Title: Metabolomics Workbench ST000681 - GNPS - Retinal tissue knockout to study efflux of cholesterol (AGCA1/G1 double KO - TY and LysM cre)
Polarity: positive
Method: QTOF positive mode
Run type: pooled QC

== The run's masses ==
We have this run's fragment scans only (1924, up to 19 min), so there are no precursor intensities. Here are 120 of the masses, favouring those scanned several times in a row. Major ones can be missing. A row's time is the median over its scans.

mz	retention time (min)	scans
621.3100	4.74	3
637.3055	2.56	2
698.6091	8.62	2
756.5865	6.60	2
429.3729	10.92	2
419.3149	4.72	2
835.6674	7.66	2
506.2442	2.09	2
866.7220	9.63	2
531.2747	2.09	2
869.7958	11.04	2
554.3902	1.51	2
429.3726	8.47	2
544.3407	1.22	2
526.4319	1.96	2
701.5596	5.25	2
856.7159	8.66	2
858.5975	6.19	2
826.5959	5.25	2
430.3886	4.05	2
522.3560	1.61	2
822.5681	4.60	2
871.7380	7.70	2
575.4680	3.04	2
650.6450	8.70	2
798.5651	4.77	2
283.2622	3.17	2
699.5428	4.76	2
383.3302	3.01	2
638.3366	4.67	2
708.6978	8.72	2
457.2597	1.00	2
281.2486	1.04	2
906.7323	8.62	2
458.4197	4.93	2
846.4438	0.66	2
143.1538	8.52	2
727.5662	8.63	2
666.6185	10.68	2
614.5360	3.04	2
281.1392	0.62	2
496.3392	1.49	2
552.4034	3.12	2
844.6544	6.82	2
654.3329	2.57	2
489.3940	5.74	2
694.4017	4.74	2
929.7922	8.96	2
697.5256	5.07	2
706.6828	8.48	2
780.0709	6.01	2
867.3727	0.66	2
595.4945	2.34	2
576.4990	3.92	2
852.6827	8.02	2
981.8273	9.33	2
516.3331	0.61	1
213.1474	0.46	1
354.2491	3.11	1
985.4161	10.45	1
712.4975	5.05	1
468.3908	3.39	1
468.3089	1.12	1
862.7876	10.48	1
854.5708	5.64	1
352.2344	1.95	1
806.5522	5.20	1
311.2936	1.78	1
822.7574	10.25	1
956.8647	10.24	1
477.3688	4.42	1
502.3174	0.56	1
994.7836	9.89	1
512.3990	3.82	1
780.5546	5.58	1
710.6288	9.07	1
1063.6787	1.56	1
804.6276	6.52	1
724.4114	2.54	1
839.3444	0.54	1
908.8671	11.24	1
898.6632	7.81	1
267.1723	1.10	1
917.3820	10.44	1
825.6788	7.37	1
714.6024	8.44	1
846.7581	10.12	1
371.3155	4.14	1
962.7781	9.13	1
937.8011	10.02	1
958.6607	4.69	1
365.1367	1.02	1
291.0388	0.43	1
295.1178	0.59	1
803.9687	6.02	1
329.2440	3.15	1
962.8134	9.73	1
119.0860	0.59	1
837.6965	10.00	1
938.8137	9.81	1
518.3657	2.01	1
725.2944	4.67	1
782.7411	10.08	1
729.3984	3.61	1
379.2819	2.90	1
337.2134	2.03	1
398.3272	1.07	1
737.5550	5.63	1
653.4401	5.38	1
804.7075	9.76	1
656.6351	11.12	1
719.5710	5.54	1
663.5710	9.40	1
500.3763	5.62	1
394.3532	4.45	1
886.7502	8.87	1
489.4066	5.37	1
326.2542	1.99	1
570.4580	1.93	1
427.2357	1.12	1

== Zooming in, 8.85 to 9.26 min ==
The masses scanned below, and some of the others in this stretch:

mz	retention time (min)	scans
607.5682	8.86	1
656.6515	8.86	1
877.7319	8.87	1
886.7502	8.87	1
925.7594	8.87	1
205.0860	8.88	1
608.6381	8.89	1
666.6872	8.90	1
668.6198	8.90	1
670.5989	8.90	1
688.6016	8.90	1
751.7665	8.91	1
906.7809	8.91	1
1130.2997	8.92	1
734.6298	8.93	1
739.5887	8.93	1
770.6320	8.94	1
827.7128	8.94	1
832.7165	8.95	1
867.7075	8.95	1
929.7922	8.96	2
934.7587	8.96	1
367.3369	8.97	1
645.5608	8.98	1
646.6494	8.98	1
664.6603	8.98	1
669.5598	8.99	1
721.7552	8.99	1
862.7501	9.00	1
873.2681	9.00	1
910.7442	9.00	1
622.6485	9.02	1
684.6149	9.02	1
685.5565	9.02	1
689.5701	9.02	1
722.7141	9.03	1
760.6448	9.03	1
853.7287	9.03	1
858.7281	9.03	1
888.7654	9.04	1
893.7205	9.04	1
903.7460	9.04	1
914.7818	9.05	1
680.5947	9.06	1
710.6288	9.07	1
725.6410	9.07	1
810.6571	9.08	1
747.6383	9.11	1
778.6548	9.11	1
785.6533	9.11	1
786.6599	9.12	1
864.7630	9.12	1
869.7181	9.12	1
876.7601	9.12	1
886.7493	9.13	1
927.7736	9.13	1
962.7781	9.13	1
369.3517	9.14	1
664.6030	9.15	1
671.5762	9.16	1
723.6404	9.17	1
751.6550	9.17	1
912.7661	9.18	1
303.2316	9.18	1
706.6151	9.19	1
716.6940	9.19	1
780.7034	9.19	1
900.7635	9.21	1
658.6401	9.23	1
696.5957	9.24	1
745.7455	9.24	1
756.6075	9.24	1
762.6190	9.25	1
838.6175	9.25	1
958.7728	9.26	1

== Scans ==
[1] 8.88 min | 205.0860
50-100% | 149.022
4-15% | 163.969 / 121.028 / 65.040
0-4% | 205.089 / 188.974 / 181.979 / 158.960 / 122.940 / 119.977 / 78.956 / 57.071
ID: Likely Monobutyl phthalate, CCCCOC(=O)c1ccccc1C(=O)O (C12H14O4, [M+H-H2O]+).
Peak assignments: 121.028: C7H5O2+; 149.022: C8H5O3+
Structure candidates for C12H14O4 [M+H-H2O]+, most likely first: 0.86 Monobutyl phthalate, CCCCOC(=O)c1ccccc1C(=O)O; 0.14 something else

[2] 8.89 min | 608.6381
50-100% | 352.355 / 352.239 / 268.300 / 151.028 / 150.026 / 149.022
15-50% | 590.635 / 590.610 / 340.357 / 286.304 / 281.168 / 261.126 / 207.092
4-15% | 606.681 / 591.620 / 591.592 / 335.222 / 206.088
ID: Composition C40H82NO2+; not identified further. This scan alone may not settle the call.

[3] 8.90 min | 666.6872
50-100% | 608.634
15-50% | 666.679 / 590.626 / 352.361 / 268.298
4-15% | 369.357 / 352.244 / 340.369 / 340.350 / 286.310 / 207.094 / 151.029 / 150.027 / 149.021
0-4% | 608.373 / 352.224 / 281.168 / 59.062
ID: Reads as inorganic or metal-containing ion. This scan alone may not settle the call.

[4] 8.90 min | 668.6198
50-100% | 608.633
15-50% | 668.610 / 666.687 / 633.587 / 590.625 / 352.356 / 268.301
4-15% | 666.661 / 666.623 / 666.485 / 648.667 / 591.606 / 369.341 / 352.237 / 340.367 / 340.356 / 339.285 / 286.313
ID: Composition C41H82NO5+; not identified further. This scan alone may not settle the call.
Peak assignments: 268.301: C18H38N+; 340.356: C22H46NO+; 352.356: C23H46NO+; 590.625: C40H80NO+; 591.606: C40H79O2+; 668.610: C41H82NO5+ (precursor)

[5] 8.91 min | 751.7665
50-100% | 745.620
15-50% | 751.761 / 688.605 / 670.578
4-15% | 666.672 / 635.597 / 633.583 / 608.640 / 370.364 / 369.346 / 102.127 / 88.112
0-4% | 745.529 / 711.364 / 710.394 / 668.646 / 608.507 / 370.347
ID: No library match. No confident formula. Fragments with one fitting formula: 102.127 C6H16N+, 88.112 C5H14N+.

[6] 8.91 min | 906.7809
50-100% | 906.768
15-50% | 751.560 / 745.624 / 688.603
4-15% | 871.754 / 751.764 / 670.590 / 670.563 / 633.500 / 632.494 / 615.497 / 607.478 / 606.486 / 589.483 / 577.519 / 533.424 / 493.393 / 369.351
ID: Best ion formula, uncertain: C55H104NO8+. This scan alone may not settle the call.
Peak assignments: 369.351: C27H45+; 493.393: C33H51NO2+•; 577.519: C37H69O4+; 589.483: C37H65O5+; 607.478: C36H65NO6+•; 633.500: C38H67NO6+•; 670.563: C39H76NO7+; 688.603: C40H82NO7+; 745.624: C46H83NO6+•; 751.764: C53H99O+; 906.768: C55H104NO8+ (precursor)

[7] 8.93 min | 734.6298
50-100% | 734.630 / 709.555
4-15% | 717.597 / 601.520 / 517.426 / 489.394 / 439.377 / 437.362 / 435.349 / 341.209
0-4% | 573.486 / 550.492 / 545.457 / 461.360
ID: Composition C45H84NO6+; not identified further.

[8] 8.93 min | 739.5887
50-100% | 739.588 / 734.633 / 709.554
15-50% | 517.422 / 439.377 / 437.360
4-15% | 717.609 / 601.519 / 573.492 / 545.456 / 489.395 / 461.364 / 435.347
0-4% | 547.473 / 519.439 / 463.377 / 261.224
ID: Composition C45H80NaO6+; not identified further. Another ion of the same compound would help confirm this.

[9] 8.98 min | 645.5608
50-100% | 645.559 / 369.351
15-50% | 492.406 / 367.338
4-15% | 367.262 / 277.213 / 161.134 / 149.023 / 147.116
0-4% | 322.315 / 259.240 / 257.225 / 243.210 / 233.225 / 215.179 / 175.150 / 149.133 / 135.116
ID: Tentatively the lipid CE 18:4 (C45H72O2, [M+H]+).
Peak assignments: 147.116: C11H15+; 367.262: C25H35O2+; 369.351: C27H45+; 645.559: C45H73O2+ (precursor)

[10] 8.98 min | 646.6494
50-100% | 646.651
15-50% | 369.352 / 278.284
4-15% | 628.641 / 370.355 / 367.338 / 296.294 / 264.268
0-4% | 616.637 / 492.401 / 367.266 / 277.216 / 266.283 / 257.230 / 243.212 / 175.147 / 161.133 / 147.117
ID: Composition C43H84NO2+; not identified further.

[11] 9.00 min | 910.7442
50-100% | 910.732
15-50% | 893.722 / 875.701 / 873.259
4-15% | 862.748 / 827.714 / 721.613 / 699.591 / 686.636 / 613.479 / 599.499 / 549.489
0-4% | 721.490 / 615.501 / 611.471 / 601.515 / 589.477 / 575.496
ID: Best ion formula, uncertain: C55H101NNaO7+. Another ion of the same compound would help confirm this.
Peak assignments: 549.489: C35H65O4+; 589.477: C35H66NaO5+; 615.501: C39H67O5+; 686.636: C43H85NNaO3+; 721.613: C46H82NaO4+; 893.722: C55H98NaO7+

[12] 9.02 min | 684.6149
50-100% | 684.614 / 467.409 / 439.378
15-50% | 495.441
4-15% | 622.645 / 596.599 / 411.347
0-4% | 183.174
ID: [M+NH4]+ of TG 38:0, C41H78O6 (rule-based lipid annotation). Only the total of carbons and double bonds is known.
Peak assignments: 411.347: C25H47O4+; 439.378: C27H51O4+; 467.409: C29H55O4+; 495.441: C31H59O4+; 596.599: C38H78NO3+; 684.614: C41H82NO6+ (precursor)

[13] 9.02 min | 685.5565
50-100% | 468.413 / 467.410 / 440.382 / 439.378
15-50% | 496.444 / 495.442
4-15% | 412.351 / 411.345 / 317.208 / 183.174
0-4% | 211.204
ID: Best ion formula, uncertain: C45H74NaO3+. Another ion of the same compound would help confirm this. Much of the strong signal is not assigned to this ion.

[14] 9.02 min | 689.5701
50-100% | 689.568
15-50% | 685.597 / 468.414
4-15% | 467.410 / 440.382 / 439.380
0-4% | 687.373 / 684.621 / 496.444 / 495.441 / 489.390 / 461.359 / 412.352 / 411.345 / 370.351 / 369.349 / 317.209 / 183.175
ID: Elutes with scan 12, and together they fit one molecule, C41H78O6, as [M+NH4]+ there and [M+Na]+ here. That would make the ion C41H78NaO6+.

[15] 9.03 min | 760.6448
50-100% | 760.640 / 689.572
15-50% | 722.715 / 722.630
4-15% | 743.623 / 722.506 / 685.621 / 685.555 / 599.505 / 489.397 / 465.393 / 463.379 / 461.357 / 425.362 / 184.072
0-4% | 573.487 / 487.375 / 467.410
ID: Best ion formula, uncertain: C47H86NO6+.
Peak assignments: 425.362: C26H49O4+; 463.379: C29H51O4+; 465.393: C29H53O4+; 573.487: C37H65O4+; 599.505: C39H67O4+; 689.572: C43H77O6+; 722.630: C44H84NO6+; 743.623: C47H83O6+; 760.640: C47H86NO6+ (precursor)

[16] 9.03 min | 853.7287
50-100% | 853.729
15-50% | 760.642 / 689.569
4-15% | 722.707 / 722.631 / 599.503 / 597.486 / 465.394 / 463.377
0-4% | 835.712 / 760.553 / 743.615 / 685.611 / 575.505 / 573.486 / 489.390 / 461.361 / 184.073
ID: Best ion formula, uncertain: C55H97O6+.
Peak assignments: 461.361: C29H49O4+; 463.377: C29H51O4+; 465.394: C29H53O4+; 573.486: C37H65O4+; 597.486: C39H65O4+; 599.503: C39H67O4+; 689.569: C43H77O6+; 722.631: C52H82O+•; 743.615: C47H83O6+; 853.729: C55H97O6+ (precursor)

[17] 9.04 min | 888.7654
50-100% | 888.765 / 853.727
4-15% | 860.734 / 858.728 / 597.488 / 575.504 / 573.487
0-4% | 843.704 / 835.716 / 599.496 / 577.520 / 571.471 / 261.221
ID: Ion C55H102NO7+, likely [M+NH4]+ of C55H98O7; structure open. Class: Glycerolipids.
Peak assignments: 573.487: C37H65O4+; 575.504: C37H67O4+; 853.727: C55H97O6+; 860.734: C53H98NO7+; 888.765: C55H102NO7+ (precursor)

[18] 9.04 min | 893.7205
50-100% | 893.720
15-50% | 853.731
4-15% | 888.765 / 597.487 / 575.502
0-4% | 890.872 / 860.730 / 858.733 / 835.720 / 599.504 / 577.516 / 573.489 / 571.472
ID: Elutes with scan 17, and the two masses fit one molecule, C55H98O7, as [M+NH4]+ there and [M+Na]+ here. That would make the ion C55H98NaO7+.
Peak assignments: 573.489: C37H65O4+; 835.720: C55H95O5+; 853.731: C55H97O6+; 893.720: C55H98NaO7+ (precursor)

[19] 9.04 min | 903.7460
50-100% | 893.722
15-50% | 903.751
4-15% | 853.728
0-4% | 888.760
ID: Best ion formula, uncertain: C59H99O6+. Much of the strong signal is not assigned to this ion.

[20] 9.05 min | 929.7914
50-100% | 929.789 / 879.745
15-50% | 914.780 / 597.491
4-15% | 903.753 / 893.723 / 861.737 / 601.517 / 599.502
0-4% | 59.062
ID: Composition C57H105N2O7+; not identified further. Another ion of the same compound would help confirm this.

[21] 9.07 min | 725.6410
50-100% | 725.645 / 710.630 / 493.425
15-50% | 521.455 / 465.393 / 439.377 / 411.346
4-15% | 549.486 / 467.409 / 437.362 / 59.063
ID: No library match. Candidate ion formulas, none certain: C43H85N2O6+ 0.49.

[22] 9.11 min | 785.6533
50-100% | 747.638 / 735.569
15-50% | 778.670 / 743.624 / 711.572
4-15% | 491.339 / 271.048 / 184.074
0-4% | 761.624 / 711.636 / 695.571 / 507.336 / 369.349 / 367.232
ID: Best ion formula, uncertain: C45H90N2O6P+.

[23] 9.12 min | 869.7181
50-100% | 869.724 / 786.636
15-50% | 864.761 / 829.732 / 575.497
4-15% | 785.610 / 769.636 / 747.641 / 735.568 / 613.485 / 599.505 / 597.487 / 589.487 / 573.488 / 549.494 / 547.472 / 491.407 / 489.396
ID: Best ion formula, uncertain: C55H97O7+. Another ion of the same compound would help confirm this.
Peak assignments: 489.396: C31H53O4+; 491.407: C31H55O4+; 547.472: C35H63O4+; 573.488: C37H65O4+; 597.487: C39H65O4+; 599.505: C39H67O4+; 613.485: C39H65O5+; 769.636: C49H85O6+; 786.636: C49H86O7+•; 869.724: C55H97O7+ (precursor)

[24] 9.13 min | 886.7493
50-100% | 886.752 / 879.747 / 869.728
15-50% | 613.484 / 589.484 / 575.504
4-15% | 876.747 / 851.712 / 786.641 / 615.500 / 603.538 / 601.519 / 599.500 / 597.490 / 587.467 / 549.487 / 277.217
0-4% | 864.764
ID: Best ion formula, uncertain: C55H100NO7+.
Peak assignments: 277.217: C18H29O2+; 549.487: C35H65O4+; 575.504: C37H67O4+; 587.467: C37H63O5+; 589.484: C37H65O5+; 597.490: C39H65O4+; 599.500: C39H67O4+; 601.519: C39H69O4+; 603.538: C39H71O4+; 613.484: C39H65O5+; 615.500: C39H67O5+; 851.712: C55H95O6+; 869.728: C55H97O7+; 886.752: C55H100NO7+ (precursor)

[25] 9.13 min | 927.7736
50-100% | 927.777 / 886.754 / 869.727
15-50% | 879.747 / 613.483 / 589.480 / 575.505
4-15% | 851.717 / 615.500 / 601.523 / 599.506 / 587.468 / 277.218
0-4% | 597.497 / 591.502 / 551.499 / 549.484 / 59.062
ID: Best ion formula, uncertain: C57H103N2O7+. Another ion of the same compound would help confirm this.
Peak assignments: 277.218: C18H29O2+; 587.468: C37H63O5+; 599.506: C39H67O4+; 613.483: C39H65O5+; 615.500: C39H67O5+; 886.754: C55H100NO7+; 927.777: C57H103N2O7+ (precursor)

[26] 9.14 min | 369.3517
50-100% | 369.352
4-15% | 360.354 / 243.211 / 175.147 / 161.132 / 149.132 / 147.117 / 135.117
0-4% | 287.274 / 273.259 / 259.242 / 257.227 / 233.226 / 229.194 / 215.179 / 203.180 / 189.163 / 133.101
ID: Composition C27H45+; not identified further. May be an in-source fragment.
Peak assignments: 133.101: C10H13+; 135.117: C10H15+; 147.117: C11H15+; 149.132: C11H17+; 161.132: C12H17+; 175.147: C13H19+; 189.163: C14H21+; 203.180: C15H23+; 215.179: C16H23+; 229.194: C17H25+; 233.226: C17H29+; 243.211: C18H27+; 257.227: C19H29+; 259.242: C19H31+; 287.274: C21H35+; 369.352: C27H45+ (precursor)

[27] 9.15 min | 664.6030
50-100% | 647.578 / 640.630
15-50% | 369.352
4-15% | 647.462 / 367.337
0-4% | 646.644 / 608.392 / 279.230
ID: Composition C45H78NO2+; not identified further.

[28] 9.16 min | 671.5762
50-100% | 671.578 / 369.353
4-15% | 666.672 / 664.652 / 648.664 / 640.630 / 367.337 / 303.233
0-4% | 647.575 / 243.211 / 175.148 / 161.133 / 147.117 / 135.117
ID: Likely the lipid CE 20:5 (C47H74O2, [M+H]+).
Peak assignments: 303.233: C20H31O2+; 367.337: C27H43+; 369.353: C27H45+; 671.578: C47H75O2+ (precursor)

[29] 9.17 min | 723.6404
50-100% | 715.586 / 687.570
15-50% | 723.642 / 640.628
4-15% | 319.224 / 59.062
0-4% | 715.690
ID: Best ion formula, uncertain: C47H83N2O3+. Another ion of the same compound would help confirm this. Much of the strong signal is not assigned to this ion.

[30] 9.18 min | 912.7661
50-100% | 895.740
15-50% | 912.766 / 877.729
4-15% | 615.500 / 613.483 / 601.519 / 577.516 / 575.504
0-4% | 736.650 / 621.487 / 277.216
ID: Best ion formula, uncertain: C57H102NO7+.
Peak assignments: 575.504: C37H67O4+; 577.516: C37H69O4+; 601.519: C39H69O4+; 613.483: C39H65O5+; 615.500: C39H67O5+; 877.729: C57H97O6+; 895.740: C57H99O7+; 912.766: C57H102NO7+ (precursor)

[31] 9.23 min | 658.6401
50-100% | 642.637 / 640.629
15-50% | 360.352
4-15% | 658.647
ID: Reads as inorganic or metal-containing ion. This scan alone may not settle the call.

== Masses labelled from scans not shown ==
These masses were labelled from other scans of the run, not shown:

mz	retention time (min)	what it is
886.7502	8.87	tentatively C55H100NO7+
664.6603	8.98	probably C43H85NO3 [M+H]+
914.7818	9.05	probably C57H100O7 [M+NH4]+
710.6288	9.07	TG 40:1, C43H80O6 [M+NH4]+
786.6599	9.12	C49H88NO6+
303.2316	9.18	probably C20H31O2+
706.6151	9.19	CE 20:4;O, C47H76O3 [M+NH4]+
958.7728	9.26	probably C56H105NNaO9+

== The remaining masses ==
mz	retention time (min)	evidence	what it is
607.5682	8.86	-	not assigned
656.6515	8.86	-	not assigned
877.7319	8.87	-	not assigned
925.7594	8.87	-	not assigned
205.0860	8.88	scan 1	likely Monobutyl phthalate, C12H14O4 [M+H-H2O]+, usually a lab contaminant
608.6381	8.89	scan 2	probably C40H82NO2+
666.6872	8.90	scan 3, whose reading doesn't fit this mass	not assigned
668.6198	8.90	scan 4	probably C41H82NO5+
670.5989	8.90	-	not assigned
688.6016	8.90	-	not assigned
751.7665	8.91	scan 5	not assigned
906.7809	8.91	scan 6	tentatively C55H104NO8+
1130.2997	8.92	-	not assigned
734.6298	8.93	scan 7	probably C45H84NO6+
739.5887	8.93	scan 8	probably C45H80NaO6+
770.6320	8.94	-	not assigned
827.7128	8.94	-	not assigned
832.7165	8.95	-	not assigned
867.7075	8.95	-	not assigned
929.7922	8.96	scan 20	probably C57H105N2O7+
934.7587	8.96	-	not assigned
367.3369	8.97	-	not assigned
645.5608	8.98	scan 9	tentatively CE 18:4, C45H72O2 [M+H]+
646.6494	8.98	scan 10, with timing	probably [M+H-H2O]+ of the molecule that gives 664.6603 (C43H85NO3)
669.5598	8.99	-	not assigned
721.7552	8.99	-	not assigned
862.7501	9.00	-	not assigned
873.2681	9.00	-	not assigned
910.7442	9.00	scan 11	tentatively C55H101NNaO7+
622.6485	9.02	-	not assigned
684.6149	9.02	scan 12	TG 38:0, C41H78O6 [M+NH4]+
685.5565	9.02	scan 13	tentatively C45H74NaO3+ (the spectrum may be mixed)
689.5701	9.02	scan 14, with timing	probably [M+Na]+ of the molecule that gives 684.6149 (TG 38:0)
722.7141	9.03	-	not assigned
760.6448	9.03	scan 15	tentatively C47H86NO6+
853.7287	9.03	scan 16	tentatively C55H97O6+
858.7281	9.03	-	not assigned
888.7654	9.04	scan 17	probably C55H98O7 [M+NH4]+
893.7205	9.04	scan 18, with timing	probably [M+Na]+ of the molecule that gives 888.7654 (C55H98O7)
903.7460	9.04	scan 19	tentatively C59H99O6+ (the spectrum may be mixed)
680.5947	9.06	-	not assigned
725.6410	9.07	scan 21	not assigned
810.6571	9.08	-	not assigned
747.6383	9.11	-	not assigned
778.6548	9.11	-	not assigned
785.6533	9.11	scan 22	tentatively C45H90N2O6P+
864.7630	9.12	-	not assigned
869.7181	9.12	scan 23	tentatively C55H97O7+
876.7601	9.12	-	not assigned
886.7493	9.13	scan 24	tentatively C55H100NO7+
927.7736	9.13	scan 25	tentatively C57H103N2O7+
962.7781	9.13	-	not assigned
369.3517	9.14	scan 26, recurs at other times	C27H45+ (perhaps background, or a peak's tail)
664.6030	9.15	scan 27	probably C45H78NO2+
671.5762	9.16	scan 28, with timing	likely CE 20:5, C47H74O2 [M+H]+, though it may just be [M+H-H2O]+ of the molecule that gives 706.6151 (CE 20:4;O)
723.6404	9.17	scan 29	tentatively C47H83N2O3+ (the spectrum may be mixed)
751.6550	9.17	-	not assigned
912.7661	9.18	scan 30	tentatively C57H102NO7+
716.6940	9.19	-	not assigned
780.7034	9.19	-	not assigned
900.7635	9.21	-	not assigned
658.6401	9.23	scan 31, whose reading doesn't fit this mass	not assigned
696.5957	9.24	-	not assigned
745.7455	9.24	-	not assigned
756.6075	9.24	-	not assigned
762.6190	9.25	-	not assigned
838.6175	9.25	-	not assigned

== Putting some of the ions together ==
- At 8.98 min, 2 masses probably come from one molecule, C43H85NO3: 664.6603 [M+H]+ and 646.6494 [M+H-H2O]+.
- At 9.02 min, 2 masses probably come from one molecule, TG 38:0 (C41H78O6): 684.6149 [M+NH4]+ and 689.5701 [M+Na]+.
- At 9.04 min, 2 masses probably come from one molecule, C55H98O7: 888.7654 [M+NH4]+ and 893.7205 [M+Na]+.